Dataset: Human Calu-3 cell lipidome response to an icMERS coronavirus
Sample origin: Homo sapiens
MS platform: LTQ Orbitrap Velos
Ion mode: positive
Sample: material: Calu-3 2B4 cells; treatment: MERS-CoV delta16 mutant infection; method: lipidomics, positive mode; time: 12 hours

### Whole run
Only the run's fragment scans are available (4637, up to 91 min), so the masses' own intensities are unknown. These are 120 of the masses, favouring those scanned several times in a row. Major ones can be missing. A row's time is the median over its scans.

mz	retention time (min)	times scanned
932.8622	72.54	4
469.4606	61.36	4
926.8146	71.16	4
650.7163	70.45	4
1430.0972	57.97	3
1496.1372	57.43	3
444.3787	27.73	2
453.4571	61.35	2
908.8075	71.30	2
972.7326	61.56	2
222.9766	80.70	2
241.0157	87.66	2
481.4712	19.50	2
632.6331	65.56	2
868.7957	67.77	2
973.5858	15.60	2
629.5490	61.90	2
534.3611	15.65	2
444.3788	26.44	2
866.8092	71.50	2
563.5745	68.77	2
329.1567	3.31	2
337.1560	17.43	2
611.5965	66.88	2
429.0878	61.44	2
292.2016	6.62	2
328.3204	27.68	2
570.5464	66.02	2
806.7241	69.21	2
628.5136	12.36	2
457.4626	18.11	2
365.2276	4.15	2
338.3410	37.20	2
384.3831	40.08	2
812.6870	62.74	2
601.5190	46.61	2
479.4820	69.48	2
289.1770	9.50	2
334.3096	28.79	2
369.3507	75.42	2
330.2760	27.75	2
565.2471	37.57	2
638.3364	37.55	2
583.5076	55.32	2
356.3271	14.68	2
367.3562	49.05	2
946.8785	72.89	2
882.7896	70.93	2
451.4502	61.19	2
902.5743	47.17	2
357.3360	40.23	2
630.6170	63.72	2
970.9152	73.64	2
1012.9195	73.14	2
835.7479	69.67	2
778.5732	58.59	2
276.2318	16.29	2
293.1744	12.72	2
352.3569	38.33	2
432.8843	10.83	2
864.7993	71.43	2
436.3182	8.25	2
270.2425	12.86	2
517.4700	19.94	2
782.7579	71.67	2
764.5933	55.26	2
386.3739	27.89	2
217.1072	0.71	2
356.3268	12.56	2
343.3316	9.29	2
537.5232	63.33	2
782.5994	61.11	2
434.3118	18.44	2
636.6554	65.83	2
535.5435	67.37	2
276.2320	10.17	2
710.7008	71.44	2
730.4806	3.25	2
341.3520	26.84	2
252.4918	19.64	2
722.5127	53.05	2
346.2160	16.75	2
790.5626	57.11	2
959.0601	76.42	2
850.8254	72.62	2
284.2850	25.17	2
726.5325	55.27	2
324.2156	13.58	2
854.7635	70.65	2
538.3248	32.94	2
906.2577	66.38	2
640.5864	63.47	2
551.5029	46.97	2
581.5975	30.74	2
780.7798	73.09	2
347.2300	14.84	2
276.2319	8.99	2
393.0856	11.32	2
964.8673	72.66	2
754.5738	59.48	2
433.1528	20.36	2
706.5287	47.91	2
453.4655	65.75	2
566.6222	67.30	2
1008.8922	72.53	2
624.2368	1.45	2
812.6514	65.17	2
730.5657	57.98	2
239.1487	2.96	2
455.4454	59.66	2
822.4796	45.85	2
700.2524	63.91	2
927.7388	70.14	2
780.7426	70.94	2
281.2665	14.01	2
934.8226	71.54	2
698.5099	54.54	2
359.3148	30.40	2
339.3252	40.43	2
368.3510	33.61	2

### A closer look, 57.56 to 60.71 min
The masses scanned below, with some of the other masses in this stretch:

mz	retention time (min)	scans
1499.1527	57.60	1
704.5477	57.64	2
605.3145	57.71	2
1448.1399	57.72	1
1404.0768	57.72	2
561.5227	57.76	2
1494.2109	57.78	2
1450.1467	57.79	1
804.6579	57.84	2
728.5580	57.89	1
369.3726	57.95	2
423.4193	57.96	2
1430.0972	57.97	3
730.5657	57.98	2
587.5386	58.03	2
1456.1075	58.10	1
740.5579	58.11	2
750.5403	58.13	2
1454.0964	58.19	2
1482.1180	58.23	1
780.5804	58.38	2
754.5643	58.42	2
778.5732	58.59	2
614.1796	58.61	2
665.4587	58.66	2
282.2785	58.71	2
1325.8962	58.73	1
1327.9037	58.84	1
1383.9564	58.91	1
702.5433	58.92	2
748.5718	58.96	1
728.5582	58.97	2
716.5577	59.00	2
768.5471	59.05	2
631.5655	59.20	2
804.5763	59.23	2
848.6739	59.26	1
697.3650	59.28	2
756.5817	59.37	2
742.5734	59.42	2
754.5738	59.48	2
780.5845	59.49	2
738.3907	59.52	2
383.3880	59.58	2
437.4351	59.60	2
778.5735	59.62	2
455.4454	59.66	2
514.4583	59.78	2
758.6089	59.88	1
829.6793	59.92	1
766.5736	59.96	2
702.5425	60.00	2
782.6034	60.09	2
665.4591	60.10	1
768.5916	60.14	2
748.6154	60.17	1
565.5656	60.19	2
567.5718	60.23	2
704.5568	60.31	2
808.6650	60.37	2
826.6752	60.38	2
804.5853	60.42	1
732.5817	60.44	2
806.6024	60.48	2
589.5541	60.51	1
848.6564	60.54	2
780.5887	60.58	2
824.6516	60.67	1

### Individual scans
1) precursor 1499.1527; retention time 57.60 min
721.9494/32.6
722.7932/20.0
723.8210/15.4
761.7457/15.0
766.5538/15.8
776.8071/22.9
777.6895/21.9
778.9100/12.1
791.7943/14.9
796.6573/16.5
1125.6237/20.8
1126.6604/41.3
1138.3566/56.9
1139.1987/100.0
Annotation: Ion formula probably C82H164NO17P2+. What was isolated is the M+2 isotope of that ion.

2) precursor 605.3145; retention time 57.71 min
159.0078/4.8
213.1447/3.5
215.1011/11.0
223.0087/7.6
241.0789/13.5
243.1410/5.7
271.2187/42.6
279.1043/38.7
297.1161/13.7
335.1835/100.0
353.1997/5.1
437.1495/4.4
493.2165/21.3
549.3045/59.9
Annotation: Composition C33H51O6P2+; not identified further. A better scan would help confirm this.

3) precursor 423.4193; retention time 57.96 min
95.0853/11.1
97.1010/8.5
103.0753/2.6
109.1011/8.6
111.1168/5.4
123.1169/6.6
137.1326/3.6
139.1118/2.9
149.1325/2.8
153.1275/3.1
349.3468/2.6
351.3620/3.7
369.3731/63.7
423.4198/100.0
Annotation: Formula C28H54O2 ([M+H]+), rings plus double bonds: 2. No structure assigned.
Peak assignments:
- 95.0853: C7H11+
- 97.1010: C7H13+
- 103.0753: C5H11O2+
- 109.1011: C8H13+
- 111.1168: C8H15+
- 123.1169: C9H15+
- 137.1326: C10H17+
- 139.1118: C9H15O+
- 149.1325: C11H17+
- 153.1275: C10H17O+
- 349.3468: C24H45O+
- 351.3620: C24H47O+
- 369.3731: C24H49O2+
- 423.4198: C28H55O2+ precursor

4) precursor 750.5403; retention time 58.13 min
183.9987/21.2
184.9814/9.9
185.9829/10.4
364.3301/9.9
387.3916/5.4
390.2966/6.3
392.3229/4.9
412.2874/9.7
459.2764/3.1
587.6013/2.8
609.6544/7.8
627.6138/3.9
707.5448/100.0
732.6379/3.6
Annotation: Composition C41H78NNaO7P+; not identified further. A better scan would help confirm this. Much of the strong signal is not assigned to this ion.

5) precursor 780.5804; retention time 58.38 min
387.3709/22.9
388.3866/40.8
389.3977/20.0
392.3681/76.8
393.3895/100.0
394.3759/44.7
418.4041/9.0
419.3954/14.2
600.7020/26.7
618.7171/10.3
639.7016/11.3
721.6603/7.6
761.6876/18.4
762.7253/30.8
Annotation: Composition C45H81NO7P+; not identified further. What was isolated is the M+2 isotope of that ion.

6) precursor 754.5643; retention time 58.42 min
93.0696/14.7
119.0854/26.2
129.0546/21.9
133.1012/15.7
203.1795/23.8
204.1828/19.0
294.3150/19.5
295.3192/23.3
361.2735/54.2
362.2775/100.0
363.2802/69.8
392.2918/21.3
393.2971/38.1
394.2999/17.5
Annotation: Small ions: 133.1012 C10H13+, 129.0546 C6H9O3+, 119.0854 C9H11+, 93.0696 C7H9+.

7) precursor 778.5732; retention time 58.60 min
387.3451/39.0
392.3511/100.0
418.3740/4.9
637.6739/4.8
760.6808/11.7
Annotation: Ion formula probably C45H81NO7P+. A better scan would help confirm this. Estimated probability 0.71.
Peak assignments:
- 392.3511: C25H46NO2+

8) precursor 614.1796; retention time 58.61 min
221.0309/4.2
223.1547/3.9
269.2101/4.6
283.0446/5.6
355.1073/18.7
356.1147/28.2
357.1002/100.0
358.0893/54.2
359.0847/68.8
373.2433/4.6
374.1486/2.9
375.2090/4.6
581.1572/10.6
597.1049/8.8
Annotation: Tentative formulas, best first: C29H32N3O10S+, score 0.09.

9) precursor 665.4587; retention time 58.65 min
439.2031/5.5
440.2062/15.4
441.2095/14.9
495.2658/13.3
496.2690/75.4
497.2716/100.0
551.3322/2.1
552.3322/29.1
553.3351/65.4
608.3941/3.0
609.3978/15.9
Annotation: Ion formula probably C42H64O4P+. What was isolated is the M+2 isotope of that ion.

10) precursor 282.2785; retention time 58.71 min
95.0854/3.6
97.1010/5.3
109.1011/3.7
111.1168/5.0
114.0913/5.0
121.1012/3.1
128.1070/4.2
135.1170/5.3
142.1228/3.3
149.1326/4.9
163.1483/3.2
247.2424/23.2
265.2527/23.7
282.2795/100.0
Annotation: A weak lead: FA 18:1 amide, C18H35NO, [M+H]+. Estimated probability 0.61.
Peak assignments:
- 95.0854: C7H11+
- 97.1010: C7H13+
- 109.1011: C8H13+
- 111.1168: C8H15+
- 114.0913: C6H12NO+
- 121.1012: C9H13+
- 128.1070: C7H14NO+
- 135.1170: C10H15+
- 142.1228: C8H16NO+
- 149.1326: C11H17+
- 247.2424: C18H31+
- 265.2527: C18H33O+
- 282.2795: C18H36NO+ precursor

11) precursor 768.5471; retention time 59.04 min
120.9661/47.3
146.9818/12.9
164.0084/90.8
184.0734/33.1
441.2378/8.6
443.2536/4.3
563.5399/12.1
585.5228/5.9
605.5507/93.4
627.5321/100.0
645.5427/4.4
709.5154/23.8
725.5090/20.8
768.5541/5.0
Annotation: Composition C41H80NNaO8P+; not identified further. Estimated probability 0.97. Class: Glycerophospholipids.
Peak assignments:
- 146.9818: C2H5NaO4P+
- 164.0084: C2H8NNaO4P+
- 441.2378: C21H39NaO6P+
- 443.2536: C21H41NaO6P+
- 563.5399: C37H71O3+
- 605.5507: C39H73O4+
- 627.5321: C39H72NaO4+
- 645.5427: C39H74NaO5+
- 725.5090: C39H75NaO8P+
- 768.5541: C41H80NNaO8P+ precursor

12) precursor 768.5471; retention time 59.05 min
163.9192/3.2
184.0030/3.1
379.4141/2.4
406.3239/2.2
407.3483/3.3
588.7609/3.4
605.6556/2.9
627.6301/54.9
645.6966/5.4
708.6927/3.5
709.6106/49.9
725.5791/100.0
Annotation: Composition C41H80NNaO8P+; not identified further. A better scan would help confirm this. Much of the strong signal is not assigned to this ion.

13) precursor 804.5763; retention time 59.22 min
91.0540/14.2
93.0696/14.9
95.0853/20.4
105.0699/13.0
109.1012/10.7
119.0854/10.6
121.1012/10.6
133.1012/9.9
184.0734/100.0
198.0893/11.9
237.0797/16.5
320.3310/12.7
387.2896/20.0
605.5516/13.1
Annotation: Small ions: 133.1012 C10H13+, 121.1012 C9H13+, 119.0854 C9H11+, 109.1012 C8H13+, 105.0699 C8H9+, 95.0853 C7H11+, 93.0696 C7H9+, 91.0540 C7H7+.

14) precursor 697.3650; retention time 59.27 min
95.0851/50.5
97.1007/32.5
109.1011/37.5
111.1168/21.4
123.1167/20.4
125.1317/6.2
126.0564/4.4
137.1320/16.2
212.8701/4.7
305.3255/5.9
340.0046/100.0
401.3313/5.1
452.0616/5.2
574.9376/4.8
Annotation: Small ions: 137.1320 C10H17+, 123.1167 C9H15+, 111.1168 C8H15+, 109.1011 C8H13+, 97.1007 C7H13+, 95.0851 C7H11+.

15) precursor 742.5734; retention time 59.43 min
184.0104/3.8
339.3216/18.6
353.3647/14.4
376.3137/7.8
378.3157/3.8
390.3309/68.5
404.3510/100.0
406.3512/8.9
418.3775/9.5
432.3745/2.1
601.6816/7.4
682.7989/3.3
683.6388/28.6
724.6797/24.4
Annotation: Ion formula probably C42H81NO7P+. A better scan would help confirm this.

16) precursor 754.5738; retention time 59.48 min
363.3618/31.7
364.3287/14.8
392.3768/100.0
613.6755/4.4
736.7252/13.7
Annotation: Composition C43H81NO7P+; not identified further. A better scan would help confirm this. Much of the strong signal is not assigned to this ion.

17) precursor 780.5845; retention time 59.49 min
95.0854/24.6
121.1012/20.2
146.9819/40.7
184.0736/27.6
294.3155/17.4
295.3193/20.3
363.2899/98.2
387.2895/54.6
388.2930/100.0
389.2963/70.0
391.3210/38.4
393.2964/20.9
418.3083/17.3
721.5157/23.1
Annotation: Small ions: 121.1012 C9H13+, 95.0854 C7H11+.

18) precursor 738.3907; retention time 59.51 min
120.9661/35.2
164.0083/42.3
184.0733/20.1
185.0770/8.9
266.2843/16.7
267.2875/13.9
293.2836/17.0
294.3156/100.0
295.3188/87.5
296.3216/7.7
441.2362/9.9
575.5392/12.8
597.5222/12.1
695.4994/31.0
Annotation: No annotation.

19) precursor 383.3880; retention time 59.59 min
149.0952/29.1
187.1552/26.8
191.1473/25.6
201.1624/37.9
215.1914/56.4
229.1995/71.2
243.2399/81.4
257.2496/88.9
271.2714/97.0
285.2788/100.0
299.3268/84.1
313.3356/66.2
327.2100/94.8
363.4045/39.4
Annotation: Ion formula probably C25H51O2+. Much of the strong signal is not assigned to this ion.

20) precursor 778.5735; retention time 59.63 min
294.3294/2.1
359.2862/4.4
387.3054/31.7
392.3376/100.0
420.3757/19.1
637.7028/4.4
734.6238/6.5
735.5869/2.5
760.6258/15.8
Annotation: Composition C45H81NO7P+; not identified further. A better scan would help confirm this.

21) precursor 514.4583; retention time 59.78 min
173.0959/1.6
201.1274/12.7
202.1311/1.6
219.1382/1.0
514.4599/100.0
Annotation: Composition C32H61NNaO2+; not identified further. Another ion of the same compound would help confirm this.

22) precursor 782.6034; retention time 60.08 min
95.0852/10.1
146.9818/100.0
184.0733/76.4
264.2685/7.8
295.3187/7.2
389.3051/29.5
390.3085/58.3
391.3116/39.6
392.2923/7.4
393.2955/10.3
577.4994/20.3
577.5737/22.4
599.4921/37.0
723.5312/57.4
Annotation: Ion formula probably C45H85NO7P+. A better scan would help confirm this. Estimated probability 0.70.
Peak assignments:
- 95.0852: C7H11+
- 184.0733: C5H15NO4P+
- 264.2685: C18H34N+
- 389.3051: C25H41O3+
- 392.2923: C20H43NO4P+
- 599.4921: C38H65NO4+•
- 723.5312: C42H76O7P+

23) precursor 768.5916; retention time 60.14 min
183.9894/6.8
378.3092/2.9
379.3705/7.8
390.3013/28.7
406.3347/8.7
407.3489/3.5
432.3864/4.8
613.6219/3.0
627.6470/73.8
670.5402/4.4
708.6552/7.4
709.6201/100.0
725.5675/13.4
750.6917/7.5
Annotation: Ion formula probably C44H83NO7P+. A better scan would help confirm this.

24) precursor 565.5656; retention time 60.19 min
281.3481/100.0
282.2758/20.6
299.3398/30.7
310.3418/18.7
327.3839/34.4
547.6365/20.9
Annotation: Composition C36H73N2O2+; not identified further. A better scan would help confirm this. Much of the strong signal is not assigned to this ion.

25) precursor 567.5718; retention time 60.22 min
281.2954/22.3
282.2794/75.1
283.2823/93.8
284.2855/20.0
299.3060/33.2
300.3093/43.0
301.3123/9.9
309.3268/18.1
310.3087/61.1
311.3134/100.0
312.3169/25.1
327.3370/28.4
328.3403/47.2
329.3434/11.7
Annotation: Composition C36H73N2O2+; not identified further. What was isolated is the M+2 isotope of that ion.

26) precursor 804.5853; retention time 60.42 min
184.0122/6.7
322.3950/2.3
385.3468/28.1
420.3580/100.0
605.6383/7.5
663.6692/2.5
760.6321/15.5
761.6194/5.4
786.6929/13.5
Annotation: Ion formula probably C47H83NO7P+. A better scan would help confirm this.

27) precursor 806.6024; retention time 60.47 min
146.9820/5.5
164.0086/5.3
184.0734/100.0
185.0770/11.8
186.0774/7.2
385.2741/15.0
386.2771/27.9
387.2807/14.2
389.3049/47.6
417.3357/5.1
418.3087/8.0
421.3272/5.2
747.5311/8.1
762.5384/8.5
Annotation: Ion formula probably C47H85NO7P+. A better scan would help confirm this. Estimated probability 0.67.
Peak assignments:
- 184.0734: C5H15NO4P+
- 385.2741: C25H37O3+
- 389.3049: C25H41O3+
- 417.3357: C27H45O3+
- 418.3087: C22H45NO4P+
- 747.5311: C44H76O7P+

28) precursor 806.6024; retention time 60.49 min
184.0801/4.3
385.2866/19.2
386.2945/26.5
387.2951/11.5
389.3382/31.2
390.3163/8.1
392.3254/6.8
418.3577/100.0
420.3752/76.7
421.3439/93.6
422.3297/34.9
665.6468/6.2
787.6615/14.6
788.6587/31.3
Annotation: Ion formula probably C47H85NO7P+. A better scan would help confirm this. Estimated probability 0.78.
Peak assignments:
- 385.2866: C22H42O3P+
- 390.3163: C28H40N+
- 421.3439: C23H50O4P+

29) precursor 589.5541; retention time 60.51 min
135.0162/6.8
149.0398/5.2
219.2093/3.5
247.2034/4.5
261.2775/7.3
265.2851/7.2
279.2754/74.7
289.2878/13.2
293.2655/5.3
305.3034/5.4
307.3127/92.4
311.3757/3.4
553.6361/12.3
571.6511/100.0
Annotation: Composition C39H73O3+; not identified further. A better scan would help confirm this.

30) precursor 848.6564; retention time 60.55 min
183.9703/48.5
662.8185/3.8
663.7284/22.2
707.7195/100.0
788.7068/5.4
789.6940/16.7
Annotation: Ion formula probably C48H91NNaO9+. A better scan would help confirm this.

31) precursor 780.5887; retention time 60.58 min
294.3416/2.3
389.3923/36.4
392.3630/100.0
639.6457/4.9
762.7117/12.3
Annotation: Ion formula probably C45H83NO7P+. A better scan would help confirm this.

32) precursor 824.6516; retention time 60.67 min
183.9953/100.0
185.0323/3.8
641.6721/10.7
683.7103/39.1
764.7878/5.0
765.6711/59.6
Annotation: Ion formula probably C48H91NO7P+. A better scan would help confirm this.

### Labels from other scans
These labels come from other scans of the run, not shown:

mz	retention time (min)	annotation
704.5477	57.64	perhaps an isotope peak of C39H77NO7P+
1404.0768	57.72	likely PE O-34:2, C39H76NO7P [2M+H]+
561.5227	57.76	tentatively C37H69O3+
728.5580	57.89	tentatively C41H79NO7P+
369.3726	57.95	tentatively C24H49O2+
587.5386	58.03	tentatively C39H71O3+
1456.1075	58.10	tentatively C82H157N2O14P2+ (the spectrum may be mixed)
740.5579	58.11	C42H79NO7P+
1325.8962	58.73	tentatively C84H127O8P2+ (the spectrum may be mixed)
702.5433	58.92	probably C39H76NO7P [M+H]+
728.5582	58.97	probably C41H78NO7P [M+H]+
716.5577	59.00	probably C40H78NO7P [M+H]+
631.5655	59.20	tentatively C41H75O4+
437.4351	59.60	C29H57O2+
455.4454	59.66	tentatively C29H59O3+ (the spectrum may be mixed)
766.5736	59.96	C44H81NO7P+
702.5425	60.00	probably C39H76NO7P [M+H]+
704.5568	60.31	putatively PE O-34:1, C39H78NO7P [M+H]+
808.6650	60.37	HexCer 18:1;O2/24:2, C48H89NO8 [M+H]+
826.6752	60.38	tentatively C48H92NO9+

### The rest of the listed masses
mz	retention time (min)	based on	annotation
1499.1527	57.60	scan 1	perhaps an isotope peak of C82H164NO17P2+
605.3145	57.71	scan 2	probably C33H51O6P2+
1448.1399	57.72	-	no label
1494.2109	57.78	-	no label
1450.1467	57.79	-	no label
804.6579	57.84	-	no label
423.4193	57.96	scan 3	probably C28H54O2 [M+H]+
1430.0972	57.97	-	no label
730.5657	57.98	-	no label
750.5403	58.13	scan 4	probably C41H78NNaO7P+ (the spectrum may be mixed)
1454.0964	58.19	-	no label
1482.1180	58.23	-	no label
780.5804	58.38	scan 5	perhaps an isotope peak of C45H81NO7P+
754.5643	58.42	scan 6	no label
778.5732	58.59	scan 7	tentatively C45H81NO7P+
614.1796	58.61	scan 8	no label
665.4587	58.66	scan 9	perhaps an isotope peak of C42H64O4P+
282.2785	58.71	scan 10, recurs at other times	tentatively FA 18:1 amide, C18H35NO [M+H]+, usually a lab contaminant (perhaps background, or a peak's tail)
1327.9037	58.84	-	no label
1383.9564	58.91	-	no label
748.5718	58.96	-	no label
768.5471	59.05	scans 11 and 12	C41H80NNaO8P+
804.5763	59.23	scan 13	no label
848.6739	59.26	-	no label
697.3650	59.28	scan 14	no label
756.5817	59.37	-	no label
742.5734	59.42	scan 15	tentatively C42H81NO7P+
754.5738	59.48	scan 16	probably C43H81NO7P+ (the spectrum may be mixed)
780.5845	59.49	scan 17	no label
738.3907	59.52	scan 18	no label
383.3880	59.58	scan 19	tentatively C25H51O2+ (the spectrum may be mixed)
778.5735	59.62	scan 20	probably C45H81NO7P+
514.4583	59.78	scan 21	probably C32H61NNaO2+
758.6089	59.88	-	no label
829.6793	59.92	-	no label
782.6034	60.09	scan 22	tentatively C45H85NO7P+
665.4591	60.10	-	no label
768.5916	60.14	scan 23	tentatively C44H83NO7P+
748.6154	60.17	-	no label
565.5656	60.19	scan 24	probably C36H73N2O2+ (the spectrum may be mixed)
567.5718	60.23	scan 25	perhaps an isotope peak of C36H73N2O2+
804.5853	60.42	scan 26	tentatively C47H83NO7P+
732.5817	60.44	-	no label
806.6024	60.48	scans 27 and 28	tentatively C47H85NO7P+
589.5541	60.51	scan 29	probably C39H73O3+
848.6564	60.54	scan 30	tentatively C48H91NNaO9+
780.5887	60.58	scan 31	tentatively C45H83NO7P+
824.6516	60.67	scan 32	tentatively C48H91NO7P+